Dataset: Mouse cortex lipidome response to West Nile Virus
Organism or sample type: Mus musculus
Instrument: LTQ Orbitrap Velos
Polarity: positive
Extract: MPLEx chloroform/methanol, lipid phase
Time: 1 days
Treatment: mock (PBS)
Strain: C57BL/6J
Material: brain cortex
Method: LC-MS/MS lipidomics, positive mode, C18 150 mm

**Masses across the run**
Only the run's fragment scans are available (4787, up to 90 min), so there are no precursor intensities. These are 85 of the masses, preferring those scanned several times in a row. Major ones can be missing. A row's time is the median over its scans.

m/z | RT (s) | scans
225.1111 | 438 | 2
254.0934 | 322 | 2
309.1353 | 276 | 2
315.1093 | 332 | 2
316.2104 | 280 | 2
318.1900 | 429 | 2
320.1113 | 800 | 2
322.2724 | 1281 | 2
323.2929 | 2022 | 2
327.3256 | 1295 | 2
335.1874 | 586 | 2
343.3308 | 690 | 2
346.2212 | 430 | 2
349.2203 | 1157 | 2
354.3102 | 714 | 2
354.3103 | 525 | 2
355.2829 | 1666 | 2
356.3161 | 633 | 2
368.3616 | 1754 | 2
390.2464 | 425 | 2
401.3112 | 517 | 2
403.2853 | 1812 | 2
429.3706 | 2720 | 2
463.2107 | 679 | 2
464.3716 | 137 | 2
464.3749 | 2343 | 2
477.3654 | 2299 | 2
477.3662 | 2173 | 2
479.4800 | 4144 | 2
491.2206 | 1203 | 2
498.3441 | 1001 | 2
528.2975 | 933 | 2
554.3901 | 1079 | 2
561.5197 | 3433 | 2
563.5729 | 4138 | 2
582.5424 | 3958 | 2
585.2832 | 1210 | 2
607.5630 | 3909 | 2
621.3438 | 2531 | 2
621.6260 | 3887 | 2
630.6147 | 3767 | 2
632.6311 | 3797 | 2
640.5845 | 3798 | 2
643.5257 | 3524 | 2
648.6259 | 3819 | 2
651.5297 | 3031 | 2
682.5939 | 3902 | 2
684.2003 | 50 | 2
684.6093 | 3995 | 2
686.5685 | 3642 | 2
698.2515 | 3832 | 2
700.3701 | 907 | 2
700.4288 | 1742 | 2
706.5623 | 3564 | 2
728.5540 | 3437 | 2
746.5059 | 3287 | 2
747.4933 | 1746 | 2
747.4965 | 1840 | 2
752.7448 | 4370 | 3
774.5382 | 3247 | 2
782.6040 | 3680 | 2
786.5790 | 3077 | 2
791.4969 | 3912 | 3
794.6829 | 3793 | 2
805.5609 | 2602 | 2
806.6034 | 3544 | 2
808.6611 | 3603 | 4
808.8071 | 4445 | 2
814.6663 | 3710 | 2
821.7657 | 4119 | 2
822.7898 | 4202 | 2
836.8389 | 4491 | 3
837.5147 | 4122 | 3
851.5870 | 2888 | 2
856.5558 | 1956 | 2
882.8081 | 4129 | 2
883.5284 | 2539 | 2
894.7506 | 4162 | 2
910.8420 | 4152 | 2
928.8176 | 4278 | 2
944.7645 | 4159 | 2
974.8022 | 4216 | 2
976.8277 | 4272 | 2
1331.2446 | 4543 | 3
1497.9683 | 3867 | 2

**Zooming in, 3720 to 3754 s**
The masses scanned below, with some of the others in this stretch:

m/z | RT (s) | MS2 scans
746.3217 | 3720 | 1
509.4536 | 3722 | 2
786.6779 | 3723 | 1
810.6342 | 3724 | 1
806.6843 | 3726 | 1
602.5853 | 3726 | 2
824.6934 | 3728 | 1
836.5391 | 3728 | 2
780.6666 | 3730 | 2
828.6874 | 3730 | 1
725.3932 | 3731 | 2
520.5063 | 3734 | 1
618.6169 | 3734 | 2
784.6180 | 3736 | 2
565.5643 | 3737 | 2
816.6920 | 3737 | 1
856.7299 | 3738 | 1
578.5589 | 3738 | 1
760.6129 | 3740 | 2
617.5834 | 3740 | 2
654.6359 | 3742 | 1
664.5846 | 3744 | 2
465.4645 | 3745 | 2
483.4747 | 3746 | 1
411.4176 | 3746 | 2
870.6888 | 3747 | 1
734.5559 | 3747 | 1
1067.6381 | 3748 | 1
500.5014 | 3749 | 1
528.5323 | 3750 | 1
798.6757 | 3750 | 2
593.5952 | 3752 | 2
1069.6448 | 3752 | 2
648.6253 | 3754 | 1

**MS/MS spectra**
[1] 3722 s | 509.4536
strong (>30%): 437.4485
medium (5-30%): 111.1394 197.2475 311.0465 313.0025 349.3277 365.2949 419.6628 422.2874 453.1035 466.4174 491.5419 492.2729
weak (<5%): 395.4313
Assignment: Tentative composition C32H61O4+. This scan alone may not settle the call. Much of the strong signal is not assigned to this ion.

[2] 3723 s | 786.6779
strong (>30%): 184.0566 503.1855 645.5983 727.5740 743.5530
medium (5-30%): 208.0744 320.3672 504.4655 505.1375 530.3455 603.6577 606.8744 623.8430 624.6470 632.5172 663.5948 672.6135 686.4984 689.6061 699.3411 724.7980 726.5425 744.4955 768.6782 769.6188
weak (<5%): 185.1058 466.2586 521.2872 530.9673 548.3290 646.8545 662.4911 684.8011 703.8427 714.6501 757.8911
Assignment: Tentative composition C46H92NO8+.

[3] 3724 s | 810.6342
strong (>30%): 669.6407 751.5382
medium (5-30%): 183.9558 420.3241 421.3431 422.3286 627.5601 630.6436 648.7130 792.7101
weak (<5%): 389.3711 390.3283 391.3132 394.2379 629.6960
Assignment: Tentative composition C47H89NO7P+. Confidence 0.58.
Fragment ions:
  m/z 421.3431 C23H50O4P+

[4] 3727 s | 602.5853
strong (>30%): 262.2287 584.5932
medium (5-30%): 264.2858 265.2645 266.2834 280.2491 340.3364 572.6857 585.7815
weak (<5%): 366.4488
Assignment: Composition C40H76NO2+; not identified further. This scan alone may not settle the call.

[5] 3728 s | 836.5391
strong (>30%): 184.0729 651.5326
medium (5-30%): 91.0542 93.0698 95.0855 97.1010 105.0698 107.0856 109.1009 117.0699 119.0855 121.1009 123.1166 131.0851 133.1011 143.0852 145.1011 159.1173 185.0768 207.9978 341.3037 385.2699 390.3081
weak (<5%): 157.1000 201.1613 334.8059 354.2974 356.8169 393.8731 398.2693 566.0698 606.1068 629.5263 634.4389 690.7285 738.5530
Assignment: PS 40:6, C46H78NO10P, [M+H]+; phosphatidylserine by its class-specific fragments. Only the total of carbons and double bonds is known.
Fragment ions:
  m/z 398.2693 C25H36NO3+
  m/z 385.2699 C18H42O6P+
  m/z 341.3037 C21H41O3+
  m/z 159.1173 C12H15+
  m/z 145.1011 C11H13+
  m/z 143.0852 C11H11+
  m/z 133.1011 C10H13+
  m/z 131.0851 C10H11+
  m/z 123.1166 C9H15+
  m/z 121.1009 C9H13+
  m/z 119.0855 C9H11+
  m/z 117.0699 C9H9+
  m/z 109.1009 C8H13+
  m/z 107.0856 C8H11+
  m/z 105.0698 C8H9+
  m/z 97.1010 C7H13+
  m/z 95.0855 C7H11+
  m/z 93.0698 C7H9+
  m/z 91.0542 C7H7+

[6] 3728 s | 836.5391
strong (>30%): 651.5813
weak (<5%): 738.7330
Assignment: Composition C46H79NO10P+; not identified further. This scan alone may not settle the call.

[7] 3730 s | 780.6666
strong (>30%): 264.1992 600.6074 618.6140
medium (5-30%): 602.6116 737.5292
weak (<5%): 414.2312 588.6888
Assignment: A weak lead: HexCer 41:1;O2, C47H91NO8, [M+H-H2O]+. Confidence 0.51.
Fragment ions:
  m/z 618.6140 C41H80NO2+
  m/z 600.6074 C41H78NO+

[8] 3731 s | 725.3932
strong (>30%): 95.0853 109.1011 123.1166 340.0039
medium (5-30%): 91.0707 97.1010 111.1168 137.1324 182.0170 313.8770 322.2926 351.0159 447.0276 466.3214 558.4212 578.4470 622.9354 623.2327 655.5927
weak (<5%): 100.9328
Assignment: Low-mass fragments fit 137.1324 C10H17+, 123.1166 C9H15+, 111.1168 C8H15+, 109.1011 C8H13+, 97.1010 C7H13+, 95.0853 C7H11+.

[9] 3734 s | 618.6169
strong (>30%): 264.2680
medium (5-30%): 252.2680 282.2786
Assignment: [M+H-H2O]+ of Cer 18:1;O2/23:0, C41H81NO3 (rule-based lipid annotation). Double-bond positions are not determined.
Fragment ions:
  m/z 282.2786 C18H36NO+
  m/z 264.2680 C18H34N+
  m/z 252.2680 C17H34N+

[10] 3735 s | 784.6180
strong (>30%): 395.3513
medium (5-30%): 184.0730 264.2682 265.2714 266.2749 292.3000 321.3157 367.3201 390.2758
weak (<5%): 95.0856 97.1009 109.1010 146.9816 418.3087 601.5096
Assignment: Likely formula C45H86NO7P ([M+H]+, ion C45H87NO7P+). Confidence 0.97. Likely class: Glycerophospholipids.
Fragment ions:
  m/z 395.3513 C25H47O3+
  m/z 390.2758 C20H41NO4P+
  m/z 367.3201 C23H43O3+
  m/z 321.3157 C22H41O+
  m/z 292.3000 C20H38N+
  m/z 264.2682 C18H34N+
  m/z 184.0730 C5H15NO4P+
  m/z 109.1010 C8H13+
  m/z 95.0856 C7H11+

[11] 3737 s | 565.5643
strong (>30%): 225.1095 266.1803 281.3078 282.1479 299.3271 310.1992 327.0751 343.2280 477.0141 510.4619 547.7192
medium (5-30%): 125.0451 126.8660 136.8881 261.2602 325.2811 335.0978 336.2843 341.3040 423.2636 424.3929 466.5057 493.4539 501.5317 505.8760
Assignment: Composition C36H73N2O2+; not identified further. This scan alone may not settle the call.

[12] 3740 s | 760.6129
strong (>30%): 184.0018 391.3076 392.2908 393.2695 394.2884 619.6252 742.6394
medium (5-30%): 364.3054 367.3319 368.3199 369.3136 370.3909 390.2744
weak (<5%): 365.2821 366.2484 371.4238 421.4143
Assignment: Likely formula C43H86NO7P ([M+H]+, ion C43H87NO7P+). Confidence 0.83. Likely class: Glycerophospholipids. This scan alone may not settle the call.
Fragment ions:
  m/z 392.2908 C20H43NO4P+
  m/z 391.3076 C24H41NO3+•
  m/z 390.2744 C20H41NO4P+
  m/z 369.3136 C26H41O+

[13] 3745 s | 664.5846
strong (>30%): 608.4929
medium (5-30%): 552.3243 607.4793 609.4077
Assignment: Tentative composition C41H78NO5+. Much of the strong signal is not assigned to this ion.

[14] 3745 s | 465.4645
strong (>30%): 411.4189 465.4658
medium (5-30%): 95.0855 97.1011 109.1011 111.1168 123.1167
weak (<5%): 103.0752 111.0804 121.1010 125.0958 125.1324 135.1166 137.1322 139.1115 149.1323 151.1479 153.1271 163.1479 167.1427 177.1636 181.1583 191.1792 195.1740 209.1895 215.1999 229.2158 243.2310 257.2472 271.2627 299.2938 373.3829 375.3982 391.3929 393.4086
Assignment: Ranked ion formulas (unconfirmed): C31H61O2+ 0.86. Under C31H61O2+: assigned ions: 411.4189 C27H55O2+, 393.4086 C27H53O+, 391.3929 C27H51O+, 375.3982 C27H51+, 195.1740 C13H23O+, 181.1583 C12H21O+, 177.1636 C13H21+, 167.1427 C11H19O+, 163.1479 C12H19+, 153.1271 C10H17O+, 149.1323 C11H17+, 139.1115 C9H15O+, 137.1322 C10H17+, 135.1166 C10H15+, 125.1324 C9H17+, 125.0958 C8H13O+, 123.1167 C9H15+, 121.1010 C9H13+, 111.1168 C8H15+, 109.1011 C8H13+, 103.0752 C5H11O2+, 97.1011 C7H13+, 95.0855 C7H11+.

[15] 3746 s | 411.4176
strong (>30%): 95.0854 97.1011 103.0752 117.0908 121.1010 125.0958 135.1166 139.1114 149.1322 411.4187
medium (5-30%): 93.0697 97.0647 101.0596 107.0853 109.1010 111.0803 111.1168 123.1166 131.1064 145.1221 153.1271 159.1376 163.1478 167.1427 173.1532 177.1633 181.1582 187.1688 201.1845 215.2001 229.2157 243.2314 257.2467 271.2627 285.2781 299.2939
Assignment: Likely formula C27H54O2 ([M+H]+, ion C27H55O2+). Confidence 0.91. Likely class: Fatty Acyls.
Candidates for C27H54O2 [M+H]+, with the chance of each:
  Methyl hexacosanoate, CCCCCCCCCCCCCCCCCCCCCCCCCC(=O)OC, p=0.33
  3-methylbutyl docosanoate, CCCCCCCCCCCCCCCCCCCCCC(=O)OCCC(C)C, p=0.03
  none of these, p=0.64
Fragment ions:
  m/z 411.4187 C27H55O2+ precursor
  m/z 299.2939 C19H39O2+
  m/z 285.2781 C18H37O2+
  m/z 271.2627 C17H35O2+
  m/z 257.2467 C16H33O2+
  m/z 243.2314 C15H31O2+
  m/z 229.2157 C14H29O2+
  m/z 215.2001 C13H27O2+
  m/z 201.1845 C12H25O2+
  m/z 187.1688 C11H23O2+
  m/z 181.1582 C12H21O+
  m/z 177.1633 C13H21+
  m/z 173.1532 C10H21O2+
  m/z 167.1427 C11H19O+
  m/z 163.1478 C12H19+
  m/z 159.1376 C9H19O2+
  m/z 153.1271 C10H17O+
  m/z 149.1322 C11H17+
  m/z 145.1221 C8H17O2+
  m/z 139.1114 C9H15O+
  m/z 135.1166 C10H15+
  m/z 131.1064 C7H15O2+
  m/z 125.0958 C8H13O+
  m/z 123.1166 C9H15+
  m/z 121.1010 C9H13+
  m/z 117.0908 C6H13O2+
  m/z 111.1168 C8H15+
  m/z 111.0803 C7H11O+
  m/z 109.1010 C8H13+
  m/z 107.0853 C8H11+
  m/z 103.0752 C5H11O2+
  m/z 101.0596 C5H9O2+
  m/z 97.1011 C7H13+
  m/z 97.0647 C6H9O+
  m/z 95.0854 C7H11+
  m/z 93.0697 C7H9+

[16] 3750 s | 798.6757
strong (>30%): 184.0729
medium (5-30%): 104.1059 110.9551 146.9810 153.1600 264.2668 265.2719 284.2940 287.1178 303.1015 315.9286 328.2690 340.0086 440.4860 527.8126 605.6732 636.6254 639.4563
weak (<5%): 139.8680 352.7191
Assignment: Neutral losses: C6H10O5 to 636.6254. Low-mass fragments fit 104.1059 C5H14NO+.

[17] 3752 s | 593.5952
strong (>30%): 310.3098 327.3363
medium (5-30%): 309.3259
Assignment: Likely CCCCCCCCCCCCCCCCCC(=O)NCCNC(=O)CCCCCCCCCCCCCCCCC or a close isomer (C38H76N2O2, [M+H]+). Confidence 0.75. Likely class: Fatty Acyls.
Fragment ions:
  m/z 327.3363 C20H43N2O+
  m/z 310.3098 C20H40NO+
  m/z 309.3259 C20H41N2+

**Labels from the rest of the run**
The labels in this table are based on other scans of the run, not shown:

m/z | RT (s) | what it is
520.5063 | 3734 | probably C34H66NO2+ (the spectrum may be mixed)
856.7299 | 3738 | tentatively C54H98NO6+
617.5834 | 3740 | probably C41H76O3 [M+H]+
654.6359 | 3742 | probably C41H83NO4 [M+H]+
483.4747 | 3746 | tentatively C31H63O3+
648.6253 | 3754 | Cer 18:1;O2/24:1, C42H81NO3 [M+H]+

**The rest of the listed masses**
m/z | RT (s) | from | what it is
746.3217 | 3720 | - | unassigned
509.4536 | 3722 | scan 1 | tentatively C32H61O4+ (the spectrum may be mixed)
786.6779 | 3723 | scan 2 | tentatively C46H92NO8+
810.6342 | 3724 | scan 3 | tentatively C47H89NO7P+
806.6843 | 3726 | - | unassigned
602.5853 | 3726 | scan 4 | probably C40H76NO2+
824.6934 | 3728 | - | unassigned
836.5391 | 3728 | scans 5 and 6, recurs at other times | PS 40:6, C46H78NO10P [M+H]+ (perhaps background, or a peak's tail)
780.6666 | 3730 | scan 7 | tentatively HexCer 41:1;O2, C47H91NO8 [M+H-H2O]+
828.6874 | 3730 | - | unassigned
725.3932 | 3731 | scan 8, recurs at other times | unassigned (perhaps background, or a peak's tail)
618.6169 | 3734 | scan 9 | Cer 18:1;O2/23:0, C41H81NO3 [M+H-H2O]+
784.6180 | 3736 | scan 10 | probably C45H86NO7P [M+H]+
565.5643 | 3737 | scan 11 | probably C36H73N2O2+
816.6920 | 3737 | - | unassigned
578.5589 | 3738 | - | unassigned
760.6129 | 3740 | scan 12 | probably C43H86NO7P [M+H]+
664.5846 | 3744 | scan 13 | tentatively C41H78NO5+ (the spectrum may be mixed)
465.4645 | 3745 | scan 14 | unassigned
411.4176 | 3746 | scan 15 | probably C27H54O2 [M+H]+
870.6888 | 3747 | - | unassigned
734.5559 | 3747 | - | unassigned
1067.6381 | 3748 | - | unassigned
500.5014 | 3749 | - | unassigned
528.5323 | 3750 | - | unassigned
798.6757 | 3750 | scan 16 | unassigned
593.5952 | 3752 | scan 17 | likely CCCCCCCCCCCCCCCCCC(=O)NCCNC(=O)CCCCCCCCCCCCCCCCC or an isomer, C38H76N2O2 [M+H]+, usually a lab contaminant
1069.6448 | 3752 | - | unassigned